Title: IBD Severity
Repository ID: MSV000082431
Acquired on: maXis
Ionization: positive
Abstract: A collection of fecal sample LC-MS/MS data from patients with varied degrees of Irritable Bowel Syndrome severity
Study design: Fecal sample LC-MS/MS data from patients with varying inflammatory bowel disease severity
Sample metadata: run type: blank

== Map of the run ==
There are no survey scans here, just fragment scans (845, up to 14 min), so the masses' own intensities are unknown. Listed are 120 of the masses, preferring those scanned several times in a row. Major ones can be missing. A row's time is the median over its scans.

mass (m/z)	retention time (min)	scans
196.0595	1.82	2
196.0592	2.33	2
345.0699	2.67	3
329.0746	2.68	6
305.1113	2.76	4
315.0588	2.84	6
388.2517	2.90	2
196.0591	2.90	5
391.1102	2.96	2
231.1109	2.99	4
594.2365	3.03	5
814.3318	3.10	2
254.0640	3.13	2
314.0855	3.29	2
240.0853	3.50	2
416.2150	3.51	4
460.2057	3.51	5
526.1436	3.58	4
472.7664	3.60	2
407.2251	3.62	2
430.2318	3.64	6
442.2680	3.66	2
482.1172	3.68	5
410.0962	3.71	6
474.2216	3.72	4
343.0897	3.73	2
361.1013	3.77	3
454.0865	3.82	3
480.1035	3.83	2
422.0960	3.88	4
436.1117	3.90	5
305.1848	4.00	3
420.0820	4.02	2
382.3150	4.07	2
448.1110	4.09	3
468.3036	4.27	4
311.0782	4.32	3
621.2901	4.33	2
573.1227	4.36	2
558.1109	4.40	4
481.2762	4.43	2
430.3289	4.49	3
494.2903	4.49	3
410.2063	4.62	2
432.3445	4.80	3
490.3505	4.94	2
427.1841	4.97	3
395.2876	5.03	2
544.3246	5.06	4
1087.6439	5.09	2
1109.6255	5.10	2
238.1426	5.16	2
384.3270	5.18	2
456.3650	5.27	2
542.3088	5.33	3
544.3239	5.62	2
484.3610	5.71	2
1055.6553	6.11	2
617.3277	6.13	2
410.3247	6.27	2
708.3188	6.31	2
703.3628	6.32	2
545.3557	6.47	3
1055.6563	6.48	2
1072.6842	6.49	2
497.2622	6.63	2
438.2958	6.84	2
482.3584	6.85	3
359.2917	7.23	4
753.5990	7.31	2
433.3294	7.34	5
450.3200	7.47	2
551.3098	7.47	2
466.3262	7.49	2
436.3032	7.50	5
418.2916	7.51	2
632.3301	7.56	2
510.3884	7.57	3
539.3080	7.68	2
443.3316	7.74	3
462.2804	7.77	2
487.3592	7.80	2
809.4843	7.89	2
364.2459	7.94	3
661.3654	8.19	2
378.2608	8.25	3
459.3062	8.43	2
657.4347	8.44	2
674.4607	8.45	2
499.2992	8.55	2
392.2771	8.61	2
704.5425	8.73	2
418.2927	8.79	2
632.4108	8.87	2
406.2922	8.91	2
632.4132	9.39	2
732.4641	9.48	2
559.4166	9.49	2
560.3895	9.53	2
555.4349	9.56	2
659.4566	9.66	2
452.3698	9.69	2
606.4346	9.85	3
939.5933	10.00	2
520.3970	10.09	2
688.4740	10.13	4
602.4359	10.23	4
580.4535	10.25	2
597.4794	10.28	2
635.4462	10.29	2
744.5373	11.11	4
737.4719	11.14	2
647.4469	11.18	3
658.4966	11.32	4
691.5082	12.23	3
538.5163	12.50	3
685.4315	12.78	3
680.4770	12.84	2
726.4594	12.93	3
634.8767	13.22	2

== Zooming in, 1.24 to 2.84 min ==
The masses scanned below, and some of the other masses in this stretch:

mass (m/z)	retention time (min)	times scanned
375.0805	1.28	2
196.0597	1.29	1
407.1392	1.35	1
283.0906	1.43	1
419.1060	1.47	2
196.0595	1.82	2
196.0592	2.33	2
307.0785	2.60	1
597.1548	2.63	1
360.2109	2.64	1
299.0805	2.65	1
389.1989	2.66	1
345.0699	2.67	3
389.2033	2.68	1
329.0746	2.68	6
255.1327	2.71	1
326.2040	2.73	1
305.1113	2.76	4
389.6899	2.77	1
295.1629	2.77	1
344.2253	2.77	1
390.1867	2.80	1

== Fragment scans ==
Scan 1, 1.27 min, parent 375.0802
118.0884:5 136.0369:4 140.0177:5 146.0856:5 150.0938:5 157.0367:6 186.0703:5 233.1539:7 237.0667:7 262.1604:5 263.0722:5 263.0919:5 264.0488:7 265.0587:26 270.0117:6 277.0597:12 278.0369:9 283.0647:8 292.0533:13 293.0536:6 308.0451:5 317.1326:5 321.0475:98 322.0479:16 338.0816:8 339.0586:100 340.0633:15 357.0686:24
Losses from the precursor: H2O to 357.0686, 2 H2O to 339.0586, 3 H2O to 321.0475. Tentative formulas, best first: C18H16FN2O4S+ 0.69. The first would be C18H15FN2O4S as [M+H]+. Under C18H16FN2O4S+: assigned product ions: 357.0686 C18H14FN2O3S+, 339.0586 C18H12FN2O2S+, 321.0475 C18H10FN2OS+, 186.0703 C12H9FN+, 140.0177 C3H7FNO2S+.

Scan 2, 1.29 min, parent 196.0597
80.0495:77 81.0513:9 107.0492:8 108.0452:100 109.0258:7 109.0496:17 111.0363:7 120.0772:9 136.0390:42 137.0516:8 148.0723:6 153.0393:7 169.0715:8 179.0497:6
[M+H]+ of C9H9NO4; probably N-Acetyl Mesalazine, CC(=O)Nc1ccc(O)c(C(=O)O)c1 or a near isomer. Estimated probability 0.73. Likely class: Benzene and substituted derivatives.
Fragment ions:
- 80.0495 = C5H6N+
- 107.0492 = C7H7O+ (loss of C2H3NO3)
- 108.0452 = C6H6NO+ (loss of C3H4O3)
- 136.0390 = C7H6NO2+ (loss of C2H4O2)
Possible structures for C9H9NO4 [M+H]+ (probability):
- N-Acetyl Mesalazine, CC(=O)Nc1ccc(O)c(C(=O)O)c1, p=0.43
- other, p=0.57

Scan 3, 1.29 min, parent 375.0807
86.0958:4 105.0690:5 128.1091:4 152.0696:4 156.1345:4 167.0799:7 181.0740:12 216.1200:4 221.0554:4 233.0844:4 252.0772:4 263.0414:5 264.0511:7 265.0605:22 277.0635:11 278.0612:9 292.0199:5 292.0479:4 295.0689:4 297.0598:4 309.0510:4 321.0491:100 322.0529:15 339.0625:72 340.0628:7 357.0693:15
Losses from the precursor: H2O to 357.0693, 3 H2O to 321.0491. Tentative formulas, best first: C17H15N2O8+ 0.89. The first would be C17H14N2O8 as [M+H]+. Under C17H15N2O8+: assigned product ions: 357.0693 C17H13N2O7+, 339.0625 C17H11N2O6+, 321.0491 C17H9N2O5+, 265.0605 C15H9N2O3+, 221.0554 C10H9N2O4+, 181.0740 C12H9N2+, 105.0690 C8H9+.

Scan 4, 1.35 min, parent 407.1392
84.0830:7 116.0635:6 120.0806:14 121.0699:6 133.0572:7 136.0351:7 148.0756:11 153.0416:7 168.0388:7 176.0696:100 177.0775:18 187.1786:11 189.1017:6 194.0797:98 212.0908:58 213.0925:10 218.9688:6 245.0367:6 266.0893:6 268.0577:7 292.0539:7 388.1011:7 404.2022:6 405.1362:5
Small ions: 120.0806 C8H10N+. Tentative formulas, best first: C14H23N4O10+ 0.12.

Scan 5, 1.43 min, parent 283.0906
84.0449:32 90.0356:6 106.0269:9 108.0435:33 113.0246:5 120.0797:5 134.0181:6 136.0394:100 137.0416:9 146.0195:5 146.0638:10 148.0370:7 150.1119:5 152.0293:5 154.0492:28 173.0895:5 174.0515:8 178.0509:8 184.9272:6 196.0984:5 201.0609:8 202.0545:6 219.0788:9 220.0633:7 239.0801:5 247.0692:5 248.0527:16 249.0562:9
Tentatively NC(CCC(=O)Nc1ccc(O)c(C(=O)O)c1)C(=O)O (C12H14N2O6, [M+H]+). Estimated probability 0.50. Likely class: Carboxylic acids and derivatives.
Fragment ions:
- 84.0449 = C4H6NO+
- 106.0269 = C6H4NO+
- 108.0435 = C6H6NO+
- 120.0797 = C8H10N+
- 136.0394 = C7H6NO2+
- 154.0492 = C7H8NO3+
- 247.0692 = C12H11N2O4+ (loss of 2 H2O)
- 248.0527 = C12H10NO5+ (loss of H2O + NH3)
Possible structures for C12H14N2O6 [M+H]+ (probability):
- NC(CCC(=O)Nc1ccc(O)c(C(=O)O)c1)C(=O)O, p=0.50
- Nc1ccc(O)c(C(=O)O)c1C(=O)CCC(N)C(=O)O, p=0.04
- other, p=0.46

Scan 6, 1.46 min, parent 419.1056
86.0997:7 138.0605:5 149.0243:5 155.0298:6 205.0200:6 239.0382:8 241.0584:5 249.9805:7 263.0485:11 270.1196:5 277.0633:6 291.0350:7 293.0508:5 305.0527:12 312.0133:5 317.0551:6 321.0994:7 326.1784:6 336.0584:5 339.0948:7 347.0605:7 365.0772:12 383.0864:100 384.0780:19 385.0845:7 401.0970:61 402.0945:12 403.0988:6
Tentative composition C19H19N2O9+. Estimated probability 0.67.
Fragment ions:
- 155.0298 = C2H7N2O6+
- 239.0382 = C7H11O9+
- 241.0584 = C13H9N2O3+
- 263.0485 = C8H11N2O8+
- 277.0633 = C9H13N2O8+
- 305.0527 = C17H9N2O4+
- 339.0948 = C18H15N2O5+ (loss of CH4O4)
- 365.0772 = C19H13N2O6+ (loss of 3 H2O)
- 383.0864 = C19H15N2O7+ (loss of 2 H2O)
- 401.0970 = C19H17N2O8+ (loss of H2O)

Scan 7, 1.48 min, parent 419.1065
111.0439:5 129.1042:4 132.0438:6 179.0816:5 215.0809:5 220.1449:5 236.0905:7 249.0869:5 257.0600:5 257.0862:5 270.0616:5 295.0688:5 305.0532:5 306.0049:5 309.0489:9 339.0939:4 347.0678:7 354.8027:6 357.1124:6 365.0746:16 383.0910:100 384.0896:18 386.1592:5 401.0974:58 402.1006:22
Tentative composition C19H19N2O9+.

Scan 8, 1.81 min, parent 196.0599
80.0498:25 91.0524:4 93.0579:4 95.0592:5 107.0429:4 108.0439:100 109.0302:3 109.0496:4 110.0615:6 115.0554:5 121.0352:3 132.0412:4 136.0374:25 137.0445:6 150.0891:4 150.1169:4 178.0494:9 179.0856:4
[M+H]+ of C9H9NO4; probably N-Acetyl Mesalazine, CC(=O)Nc1ccc(O)c(C(=O)O)c1 or a near isomer. Estimated probability 0.71. Likely class: Benzene and substituted derivatives.
Fragment ions:
- 80.0498 = C5H6N+
- 108.0439 = C6H6NO+ (loss of C3H4O3)
- 136.0374 = C7H6NO2+ (loss of C2H4O2)
- 178.0494 = C9H8NO3+ (loss of H2O)
Possible structures for C9H9NO4 [M+H]+ (probability):
- N-Acetyl Mesalazine, CC(=O)Nc1ccc(O)c(C(=O)O)c1, p=0.41
- other, p=0.59

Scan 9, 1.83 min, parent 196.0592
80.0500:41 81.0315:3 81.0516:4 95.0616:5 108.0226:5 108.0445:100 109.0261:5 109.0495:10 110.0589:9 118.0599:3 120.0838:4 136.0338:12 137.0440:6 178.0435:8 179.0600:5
[M+H]+ of C9H9NO4, probably N-Acetyl Mesalazine, CC(=O)Nc1ccc(O)c(C(=O)O)c1. Estimated probability 0.80. Likely class: Benzene and substituted derivatives. A better scan would help confirm this.
Fragment ions:
- 80.0500 = C5H6N+
- 108.0445 = C6H6NO+ (loss of C3H4O3)
- 110.0589 = C6H8NO+ (loss of C3H2O3)
Possible structures for C9H9NO4 [M+H]+ (probability):
- N-Acetyl Mesalazine, CC(=O)Nc1ccc(O)c(C(=O)O)c1, p=0.80
- other, p=0.20

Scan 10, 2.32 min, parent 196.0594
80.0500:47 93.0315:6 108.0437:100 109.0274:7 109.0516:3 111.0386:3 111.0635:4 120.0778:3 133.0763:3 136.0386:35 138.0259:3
[M+H]+ of C9H9NO4; probably N-Acetyl Mesalazine, CC(=O)Nc1ccc(O)c(C(=O)O)c1 or a near isomer. Estimated probability 0.73. Likely class: Benzene and substituted derivatives.
Fragment ions:
- 80.0500 = C5H6N+
- 108.0437 = C6H6NO+ (loss of C3H4O3)
- 109.0274 = C6H5O2+ (loss of C3H5NO2)
- 136.0386 = C7H6NO2+ (loss of C2H4O2)
Possible structures for C9H9NO4 [M+H]+ (probability):
- N-Acetyl Mesalazine, CC(=O)Nc1ccc(O)c(C(=O)O)c1, p=0.44
- other, p=0.56

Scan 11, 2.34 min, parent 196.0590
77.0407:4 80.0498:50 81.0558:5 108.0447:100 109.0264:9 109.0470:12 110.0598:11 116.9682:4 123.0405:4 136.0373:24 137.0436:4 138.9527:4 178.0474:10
Tentatively N-Acetyl Mesalazine, CC(=O)Nc1ccc(O)c(C(=O)O)c1 (C9H9NO4, [M+H]+). Estimated probability 0.59. Likely class: Benzene and substituted derivatives.
Fragment ions:
- 80.0498 = C5H6N+
- 108.0447 = C6H6NO+ (loss of C3H4O3)
- 109.0264 = C6H5O2+ (loss of C3H5NO2)
- 110.0598 = C6H8NO+ (loss of C3H2O3)
- 136.0373 = C7H6NO2+ (loss of C2H4O2)
- 178.0474 = C9H8NO3+ (loss of H2O)
Possible structures for C9H9NO4 [M+H]+ (probability):
- N-Acetyl Mesalazine, CC(=O)Nc1ccc(O)c(C(=O)O)c1, p=0.59
- other, p=0.41

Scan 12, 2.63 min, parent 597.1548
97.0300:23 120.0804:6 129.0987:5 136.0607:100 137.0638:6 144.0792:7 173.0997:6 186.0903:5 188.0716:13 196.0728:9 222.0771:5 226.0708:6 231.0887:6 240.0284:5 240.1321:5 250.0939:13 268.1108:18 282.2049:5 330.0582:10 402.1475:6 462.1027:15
Tentative composition C20H26N10O10P+. Estimated probability 0.50.
Fragment ions:
- 120.0804 = C8H10N+
- 144.0792 = C10H10N+
Possible structures for C20H25N10O10P [M+H]+ (probability):
- Nc1ncnc2c1ncn2C1OC(COP(=O)(O)OC2C(CO)OC(n3cnc4c(N)ncnc43)C2O)C(O)C1O, p=0.29
- Nc1ncnc2c1ncn2C1OC(COP(=O)(O)OC2C(O)C(CO)OC2n2cnc3c(N)ncnc32)C(O)C1O, p=0.10
- Nc1ncnc2c1ncn2C1OC(COP(=O)(O)OCC2OC(n3cnc4c(N)ncnc43)C(O)C2O)C(O)C1O, p=0.04
- other, p=0.57

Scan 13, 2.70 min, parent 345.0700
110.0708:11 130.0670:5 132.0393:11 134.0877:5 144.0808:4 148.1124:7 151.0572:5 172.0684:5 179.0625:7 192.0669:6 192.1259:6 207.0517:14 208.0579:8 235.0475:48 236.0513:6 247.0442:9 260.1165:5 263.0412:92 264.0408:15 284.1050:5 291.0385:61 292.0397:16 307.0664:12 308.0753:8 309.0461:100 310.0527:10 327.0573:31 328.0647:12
Likely formula C16H12N2O7 ([M+H]+, ion C16H13N2O7+). Estimated probability 0.94.
Fragment ions:
- 144.0808 = C10H10N+
- 208.0579 = C10H10NO4+
- 327.0573 = C16H11N2O6+ (loss of H2O)

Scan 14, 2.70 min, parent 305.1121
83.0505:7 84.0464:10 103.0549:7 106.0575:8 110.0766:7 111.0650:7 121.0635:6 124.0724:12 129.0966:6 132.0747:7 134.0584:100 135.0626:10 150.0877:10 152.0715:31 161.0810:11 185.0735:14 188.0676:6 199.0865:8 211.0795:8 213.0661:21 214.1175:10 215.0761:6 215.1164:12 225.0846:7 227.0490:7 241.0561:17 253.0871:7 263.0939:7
Likely formula C15H16N2O5 ([M+H]+, ion C15H17N2O5+). Estimated probability 0.89. Likely class: Pyridines and derivatives. A better scan would help confirm this.
Fragment ions:
- 103.0549 = C8H7+
- 121.0635 = C8H9O+
- 134.0584 = C8H8NO+
- 161.0810 = C7H13O4+
- 199.0865 = C12H11N2O+
- 213.0661 = C12H9N2O2+ (loss of C3H8O3)
- 215.1164 = C13H15N2O+ (loss of C2H2O4)
- 225.0846 = C10H13N2O4+ (loss of C5H4O)

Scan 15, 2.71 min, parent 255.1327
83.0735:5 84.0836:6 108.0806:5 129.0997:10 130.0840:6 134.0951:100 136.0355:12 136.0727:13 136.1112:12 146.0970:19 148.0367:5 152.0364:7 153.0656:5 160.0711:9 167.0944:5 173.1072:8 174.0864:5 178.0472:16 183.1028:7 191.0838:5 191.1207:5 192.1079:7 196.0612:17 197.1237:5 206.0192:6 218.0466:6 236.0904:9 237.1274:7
Tentative composition C12H19N2O4+. Estimated probability 0.50.
Fragment ions:
- 108.0806 = C7H10N+
- 134.0951 = C9H12N+
- 136.1112 = C9H14N+
- 146.0970 = C10H12N+
- 153.0656 = C7H9N2O2+
- 173.1072 = C11H13N2+

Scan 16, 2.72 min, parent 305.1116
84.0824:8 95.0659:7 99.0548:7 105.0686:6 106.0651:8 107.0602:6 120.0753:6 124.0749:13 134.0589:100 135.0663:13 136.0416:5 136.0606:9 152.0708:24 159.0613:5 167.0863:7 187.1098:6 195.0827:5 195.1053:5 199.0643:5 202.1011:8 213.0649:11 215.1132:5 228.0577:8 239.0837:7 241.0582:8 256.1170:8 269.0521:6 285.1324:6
Likely formula C15H16N2O5 ([M+H]+, ion C15H17N2O5+). Estimated probability 0.89. Likely class: Pyridines and derivatives. A better scan would help confirm this.
Fragment ions:
- 99.0548 = C4H7N2O+
- 105.0686 = C8H9+
- 106.0651 = C7H8N+
- 107.0602 = C6H7N2+
- 124.0749 = C7H10NO+
- 134.0589 = C8H8NO+
- 152.0708 = C8H10NO2+
- 187.1098 = C13H15O+
- 213.0649 = C12H9N2O2+ (loss of C3H8O3)
- 241.0582 = C13H9N2O3+

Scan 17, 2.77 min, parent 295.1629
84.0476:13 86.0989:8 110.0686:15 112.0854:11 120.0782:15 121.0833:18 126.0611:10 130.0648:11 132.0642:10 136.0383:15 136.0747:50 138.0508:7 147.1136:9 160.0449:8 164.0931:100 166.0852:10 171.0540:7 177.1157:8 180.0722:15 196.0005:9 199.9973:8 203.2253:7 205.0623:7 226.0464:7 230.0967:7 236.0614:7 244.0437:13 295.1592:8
Small ions: 132.0642 C5H10NO3+, 130.0648 C9H8N+.

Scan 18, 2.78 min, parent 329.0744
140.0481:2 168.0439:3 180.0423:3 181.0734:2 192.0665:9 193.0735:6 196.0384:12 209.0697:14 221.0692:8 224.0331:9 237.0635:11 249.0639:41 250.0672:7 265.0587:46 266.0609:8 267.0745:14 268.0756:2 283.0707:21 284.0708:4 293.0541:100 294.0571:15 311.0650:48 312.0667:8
Likely formula C16H12N2O6 ([M+H]+, ion C16H13N2O6+). Estimated probability 0.97.
Fragment ions:
- 193.0735 = C13H9N2+
- 209.0697 = C13H9N2O+
- 221.0692 = C14H9N2O+
- 237.0635 = C14H9N2O2+ (loss of C2H4O4)
- 249.0639 = C15H9N2O2+ (loss of CH4O4)
- 265.0587 = C15H9N2O3+ (loss of CH2O2 + H2O)
- 267.0745 = C15H11N2O3+ (loss of CH2O3)
- 283.0707 = C15H11N2O4+ (loss of CH2O2)
- 293.0541 = C16H9N2O4+ (loss of 2 H2O)
- 311.0650 = C16H11N2O5+ (loss of H2O)
Possible structures for C16H12N2O6 [M+H]+ (probability):
- Actinocin, Cc1c2oc3c(C)ccc(C(=O)O)c3nc-2c(C(=O)O)c(N)c1=O, p=0.11
- other, p=0.89

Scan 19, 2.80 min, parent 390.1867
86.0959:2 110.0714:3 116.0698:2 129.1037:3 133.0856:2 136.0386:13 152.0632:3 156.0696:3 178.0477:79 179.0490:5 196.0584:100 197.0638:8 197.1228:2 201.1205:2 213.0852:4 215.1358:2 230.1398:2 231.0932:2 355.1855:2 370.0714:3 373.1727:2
No annotation.

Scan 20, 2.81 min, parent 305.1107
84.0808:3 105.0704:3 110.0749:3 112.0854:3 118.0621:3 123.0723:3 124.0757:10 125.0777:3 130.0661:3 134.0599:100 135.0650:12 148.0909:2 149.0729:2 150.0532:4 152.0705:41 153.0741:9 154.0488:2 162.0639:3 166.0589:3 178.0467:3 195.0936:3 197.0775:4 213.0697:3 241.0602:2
Likely formula C15H16N2O5 ([M+H]+, ion C15H17N2O5+). Estimated probability 0.91. Likely class: Pyridines and derivatives.
Fragment ions:
- 124.0757 = C7H10NO+
- 134.0599 = C8H8NO+
- 152.0705 = C8H10NO2+

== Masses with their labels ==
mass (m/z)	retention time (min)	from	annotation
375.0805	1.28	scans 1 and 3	not assigned
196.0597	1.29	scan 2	likely N-Acetyl Mesalazine or an isomer, C9H9NO4 [M+H]+
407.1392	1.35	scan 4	not assigned
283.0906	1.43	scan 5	tentatively NC(CCC(=O)Nc1ccc(O)c(C(=O)O)c1)C(=O)O, C12H14N2O6 [M+H]+
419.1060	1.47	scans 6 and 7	tentatively C19H19N2O9+
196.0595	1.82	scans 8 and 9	likely N-Acetyl Mesalazine or an isomer, C9H9NO4 [M+H]+
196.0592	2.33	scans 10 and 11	likely N-Acetyl Mesalazine or an isomer, C9H9NO4 [M+H]+
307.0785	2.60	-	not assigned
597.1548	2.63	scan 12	tentatively C20H26N10O10P+
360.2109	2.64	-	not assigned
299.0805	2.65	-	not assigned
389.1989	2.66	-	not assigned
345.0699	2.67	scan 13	probably C16H12N2O7 [M+H]+
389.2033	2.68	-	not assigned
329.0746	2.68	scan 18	probably C16H12N2O6 [M+H]+
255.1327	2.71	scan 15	tentatively C12H19N2O4+
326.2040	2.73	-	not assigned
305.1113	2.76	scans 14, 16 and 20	probably C15H16N2O5 [M+H]+
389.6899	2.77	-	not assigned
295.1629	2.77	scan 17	not assigned
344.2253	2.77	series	likely an ethoxylated polymer, in a series with steps of C2H4O
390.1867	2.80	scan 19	not assigned